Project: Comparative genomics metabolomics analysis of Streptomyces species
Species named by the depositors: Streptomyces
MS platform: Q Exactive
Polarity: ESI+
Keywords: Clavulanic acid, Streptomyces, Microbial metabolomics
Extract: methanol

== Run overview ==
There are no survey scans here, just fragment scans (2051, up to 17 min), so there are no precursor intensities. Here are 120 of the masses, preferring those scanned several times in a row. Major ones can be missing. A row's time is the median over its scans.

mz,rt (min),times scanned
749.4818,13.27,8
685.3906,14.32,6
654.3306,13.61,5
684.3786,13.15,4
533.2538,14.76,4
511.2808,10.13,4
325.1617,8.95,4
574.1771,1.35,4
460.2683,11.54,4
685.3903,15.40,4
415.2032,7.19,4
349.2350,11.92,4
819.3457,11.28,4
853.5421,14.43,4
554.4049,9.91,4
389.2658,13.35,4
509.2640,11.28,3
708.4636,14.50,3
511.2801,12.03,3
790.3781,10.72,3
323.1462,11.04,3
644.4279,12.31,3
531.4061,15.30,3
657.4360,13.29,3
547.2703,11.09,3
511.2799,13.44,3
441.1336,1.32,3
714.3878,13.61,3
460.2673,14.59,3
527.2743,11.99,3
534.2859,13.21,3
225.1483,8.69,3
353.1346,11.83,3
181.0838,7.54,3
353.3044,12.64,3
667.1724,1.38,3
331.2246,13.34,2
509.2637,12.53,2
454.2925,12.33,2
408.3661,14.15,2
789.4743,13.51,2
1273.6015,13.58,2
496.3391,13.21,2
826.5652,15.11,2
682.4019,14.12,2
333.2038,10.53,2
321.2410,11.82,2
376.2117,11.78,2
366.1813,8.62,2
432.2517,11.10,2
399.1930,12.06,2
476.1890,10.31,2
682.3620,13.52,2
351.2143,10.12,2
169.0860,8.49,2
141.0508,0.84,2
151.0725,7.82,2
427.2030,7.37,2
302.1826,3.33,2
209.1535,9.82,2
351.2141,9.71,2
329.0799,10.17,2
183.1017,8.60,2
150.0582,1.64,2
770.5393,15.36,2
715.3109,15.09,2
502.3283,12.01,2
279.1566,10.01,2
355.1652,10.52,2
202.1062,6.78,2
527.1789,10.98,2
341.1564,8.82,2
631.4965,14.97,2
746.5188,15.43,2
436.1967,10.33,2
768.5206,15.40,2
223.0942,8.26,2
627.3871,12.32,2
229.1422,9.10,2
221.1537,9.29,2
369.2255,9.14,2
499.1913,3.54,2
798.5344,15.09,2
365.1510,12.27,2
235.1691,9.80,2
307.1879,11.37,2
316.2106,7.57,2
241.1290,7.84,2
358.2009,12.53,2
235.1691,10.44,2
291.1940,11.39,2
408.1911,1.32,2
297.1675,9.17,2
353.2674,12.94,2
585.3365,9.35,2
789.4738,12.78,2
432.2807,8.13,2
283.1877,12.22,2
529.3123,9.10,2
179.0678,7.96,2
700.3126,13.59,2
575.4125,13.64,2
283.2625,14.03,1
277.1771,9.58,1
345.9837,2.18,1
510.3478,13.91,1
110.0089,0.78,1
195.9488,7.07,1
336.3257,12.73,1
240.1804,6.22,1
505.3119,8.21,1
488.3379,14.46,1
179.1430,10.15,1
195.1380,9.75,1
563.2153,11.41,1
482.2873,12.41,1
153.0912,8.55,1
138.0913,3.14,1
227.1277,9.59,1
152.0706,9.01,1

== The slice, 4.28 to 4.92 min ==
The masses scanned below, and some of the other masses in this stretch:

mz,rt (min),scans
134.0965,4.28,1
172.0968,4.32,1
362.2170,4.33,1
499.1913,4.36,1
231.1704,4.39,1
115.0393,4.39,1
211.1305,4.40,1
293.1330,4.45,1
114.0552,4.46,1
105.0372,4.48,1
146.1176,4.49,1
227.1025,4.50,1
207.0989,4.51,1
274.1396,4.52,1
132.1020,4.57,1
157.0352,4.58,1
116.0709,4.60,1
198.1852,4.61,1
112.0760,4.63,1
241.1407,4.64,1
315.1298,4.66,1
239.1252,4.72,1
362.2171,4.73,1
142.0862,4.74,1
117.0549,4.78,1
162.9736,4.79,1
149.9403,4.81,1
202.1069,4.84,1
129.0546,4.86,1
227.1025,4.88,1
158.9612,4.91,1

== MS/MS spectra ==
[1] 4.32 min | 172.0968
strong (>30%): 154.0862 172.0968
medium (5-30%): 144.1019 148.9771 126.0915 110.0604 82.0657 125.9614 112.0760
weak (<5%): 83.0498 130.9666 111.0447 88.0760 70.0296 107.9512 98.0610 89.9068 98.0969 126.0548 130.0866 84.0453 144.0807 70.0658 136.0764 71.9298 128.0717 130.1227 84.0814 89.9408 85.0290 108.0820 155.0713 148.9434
Ion C8H14NO3+, likely [M+H]+ of C8H13NO3; structure open.

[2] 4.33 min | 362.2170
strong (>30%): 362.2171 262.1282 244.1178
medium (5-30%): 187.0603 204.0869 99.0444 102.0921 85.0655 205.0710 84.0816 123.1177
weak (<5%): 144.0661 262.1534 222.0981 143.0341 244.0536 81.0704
Ion C17H32NO7+, likely [M+H]+ of C17H31NO7; structure open.

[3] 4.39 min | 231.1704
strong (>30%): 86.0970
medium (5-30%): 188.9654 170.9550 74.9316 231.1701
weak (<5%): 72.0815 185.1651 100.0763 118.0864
[M+H]+ of C11H22N2O3; a weak lead is H-Ile-Val-OH, CCC(C)C(N)C(=O)NC(C(=O)O)C(C)C or something close to it. Class: Carboxylic acids and derivatives.
Candidates for C11H22N2O3 [M+H]+, with the chance of each: H-Ile-Val-OH, CCC(C)C(N)C(=O)NC(C(=O)O)C(C)C (25%); Leucylvaline, CC(C)CC(N)C(=O)NC(C(=O)O)C(C)C (6%); not listed (69%)

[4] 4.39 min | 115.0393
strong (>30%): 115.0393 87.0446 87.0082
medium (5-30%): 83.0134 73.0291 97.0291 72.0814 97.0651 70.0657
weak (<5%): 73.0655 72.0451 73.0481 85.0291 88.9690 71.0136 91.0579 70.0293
Fragment formulas: 87.0446 C4H7O2+, 87.0082 C3H3O3+, 83.0134 C4H3O2+. The ion is C5H7O3+.
Candidates for C5H6O3 [M+H]+, with the chance of each: 5-methoxyfuran-3-one, COC1=CC(=O)CO1 (6%); 4-Methoxy-2(5H)-furanone, COC1=CC(=O)OC1 (4%); not listed (90%)

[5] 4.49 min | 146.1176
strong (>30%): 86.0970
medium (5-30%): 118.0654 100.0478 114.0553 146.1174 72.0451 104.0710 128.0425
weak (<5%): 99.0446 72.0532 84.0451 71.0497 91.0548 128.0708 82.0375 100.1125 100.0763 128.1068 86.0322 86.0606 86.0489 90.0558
The ion is C7H16NO2+. Class: Carboxylic acids and derivatives.

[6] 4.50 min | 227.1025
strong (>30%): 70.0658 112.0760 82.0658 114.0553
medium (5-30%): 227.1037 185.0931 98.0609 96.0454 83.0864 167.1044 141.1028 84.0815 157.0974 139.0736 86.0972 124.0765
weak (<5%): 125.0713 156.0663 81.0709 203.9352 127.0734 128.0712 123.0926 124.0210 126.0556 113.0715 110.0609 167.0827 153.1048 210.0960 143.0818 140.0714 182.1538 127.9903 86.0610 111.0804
The ion is C10H15N2O4+. Class: Carboxylic acids and derivatives.

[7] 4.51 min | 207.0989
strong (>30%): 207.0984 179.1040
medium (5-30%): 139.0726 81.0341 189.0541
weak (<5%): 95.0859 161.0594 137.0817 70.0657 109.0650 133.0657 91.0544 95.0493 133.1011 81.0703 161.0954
Losses from the precursor: CO to 179.1040. Ion formula probably C10H16NaO3+. Another ion of the same compound would help confirm this.

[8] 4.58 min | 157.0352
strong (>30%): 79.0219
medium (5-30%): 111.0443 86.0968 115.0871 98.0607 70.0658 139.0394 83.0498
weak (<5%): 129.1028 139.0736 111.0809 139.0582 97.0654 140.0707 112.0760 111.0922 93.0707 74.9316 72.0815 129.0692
The ion at 79.0219 would be the monomer if this is a proton-bound dimer.

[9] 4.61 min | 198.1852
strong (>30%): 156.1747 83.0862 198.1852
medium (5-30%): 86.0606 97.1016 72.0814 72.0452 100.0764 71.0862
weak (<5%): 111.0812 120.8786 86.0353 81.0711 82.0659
Peaks explained: 156.1747 C10H22N+, 86.0606 C4H8NO+, 83.0862 C6H11+. Ion C12H24NO+, likely [M+H]+ of C12H23NO; structure open.

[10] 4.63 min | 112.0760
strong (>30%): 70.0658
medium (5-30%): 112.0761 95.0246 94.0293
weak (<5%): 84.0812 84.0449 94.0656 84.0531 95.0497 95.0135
The ion is C6H10NO+.

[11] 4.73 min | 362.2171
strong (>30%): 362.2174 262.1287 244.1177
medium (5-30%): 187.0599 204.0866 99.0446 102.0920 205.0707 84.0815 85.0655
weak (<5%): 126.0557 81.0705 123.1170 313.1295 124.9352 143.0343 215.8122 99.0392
Ion C17H32NO7+, likely [M+H]+ of C17H31NO7; structure open.

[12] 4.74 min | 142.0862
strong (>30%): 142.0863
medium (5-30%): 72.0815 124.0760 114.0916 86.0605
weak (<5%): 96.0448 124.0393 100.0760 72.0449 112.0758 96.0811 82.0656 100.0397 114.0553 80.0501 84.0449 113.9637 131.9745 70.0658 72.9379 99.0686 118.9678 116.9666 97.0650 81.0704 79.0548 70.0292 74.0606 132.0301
The ion is C7H12NO2+.

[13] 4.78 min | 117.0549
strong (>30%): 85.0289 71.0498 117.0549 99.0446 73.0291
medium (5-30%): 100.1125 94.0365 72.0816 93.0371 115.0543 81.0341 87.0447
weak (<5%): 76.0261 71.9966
Ion C5H9O3+, likely [M+H]+ of C5H8O3; structure open.

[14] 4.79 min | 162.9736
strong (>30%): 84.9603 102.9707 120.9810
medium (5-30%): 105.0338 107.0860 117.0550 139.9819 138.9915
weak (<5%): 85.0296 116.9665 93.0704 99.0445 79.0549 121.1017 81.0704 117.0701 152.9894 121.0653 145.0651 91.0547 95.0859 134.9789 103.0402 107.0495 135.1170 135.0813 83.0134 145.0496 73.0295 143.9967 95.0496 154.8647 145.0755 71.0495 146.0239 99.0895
Probably not a sample metabolite as such: calcium adduct ion, CaC3H7O3S+.

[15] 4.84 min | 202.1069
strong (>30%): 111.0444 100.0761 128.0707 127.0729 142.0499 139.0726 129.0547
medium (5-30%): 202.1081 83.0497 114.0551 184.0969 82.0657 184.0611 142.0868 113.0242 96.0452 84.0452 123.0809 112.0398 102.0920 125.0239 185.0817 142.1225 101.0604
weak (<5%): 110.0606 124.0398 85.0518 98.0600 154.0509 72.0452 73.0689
Ion formula probably C9H16NO4+.

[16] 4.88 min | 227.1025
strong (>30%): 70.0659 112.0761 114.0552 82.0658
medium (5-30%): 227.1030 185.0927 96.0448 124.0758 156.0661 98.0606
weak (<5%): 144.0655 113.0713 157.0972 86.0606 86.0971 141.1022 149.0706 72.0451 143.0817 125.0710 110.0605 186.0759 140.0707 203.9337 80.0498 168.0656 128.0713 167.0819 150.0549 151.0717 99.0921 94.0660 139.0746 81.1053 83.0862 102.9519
Assigned product ions: 185.0927 C8H13N2O3+, 114.0552 C5H8NO2+, 112.0761 C6H10NO+, 96.0448 C5H6NO+, 82.0658 C5H8N+, 70.0659 C4H8N+. The ion is C10H15N2O4+.

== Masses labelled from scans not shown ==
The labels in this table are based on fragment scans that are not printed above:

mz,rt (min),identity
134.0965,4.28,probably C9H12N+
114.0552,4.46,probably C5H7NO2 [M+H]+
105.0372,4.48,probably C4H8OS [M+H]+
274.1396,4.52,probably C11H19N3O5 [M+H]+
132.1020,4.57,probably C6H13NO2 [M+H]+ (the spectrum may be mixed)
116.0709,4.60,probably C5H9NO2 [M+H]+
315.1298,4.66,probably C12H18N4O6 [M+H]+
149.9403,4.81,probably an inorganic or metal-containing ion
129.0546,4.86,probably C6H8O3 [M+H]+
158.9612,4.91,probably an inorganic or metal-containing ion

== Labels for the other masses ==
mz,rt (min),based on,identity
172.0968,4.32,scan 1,probably C8H13NO3 [M+H]+
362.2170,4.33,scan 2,probably C17H31NO7 [M+H]+
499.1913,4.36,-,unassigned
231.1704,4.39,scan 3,"tentatively H-Ile-Val-OH or an isomer, C11H22N2O3 [M+H]+"
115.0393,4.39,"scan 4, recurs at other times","C5H7O3+ (perhaps background, or a peak's tail)"
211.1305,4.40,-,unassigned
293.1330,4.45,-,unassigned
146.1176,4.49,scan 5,C7H16NO2+
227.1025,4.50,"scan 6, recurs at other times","C10H15N2O4+ (perhaps background, or a peak's tail)"
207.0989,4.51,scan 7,tentatively C10H16NaO3+
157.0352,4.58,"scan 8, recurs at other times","unassigned (perhaps background, or a peak's tail)"
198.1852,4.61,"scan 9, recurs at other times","probably C12H23NO [M+H]+ (perhaps background, or a peak's tail)"
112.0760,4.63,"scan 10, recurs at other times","C6H10NO+ (perhaps background, or a peak's tail)"
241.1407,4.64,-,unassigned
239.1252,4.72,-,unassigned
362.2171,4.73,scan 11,probably C17H31NO7 [M+H]+
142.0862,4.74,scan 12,C7H12NO2+
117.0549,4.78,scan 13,probably C5H8O3 [M+H]+
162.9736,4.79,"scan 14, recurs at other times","probably a calcium adduct ion (perhaps background, or a peak's tail)"
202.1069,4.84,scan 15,tentatively C9H16NO4+
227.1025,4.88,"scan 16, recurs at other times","C10H15N2O4+ (perhaps background, or a peak's tail)"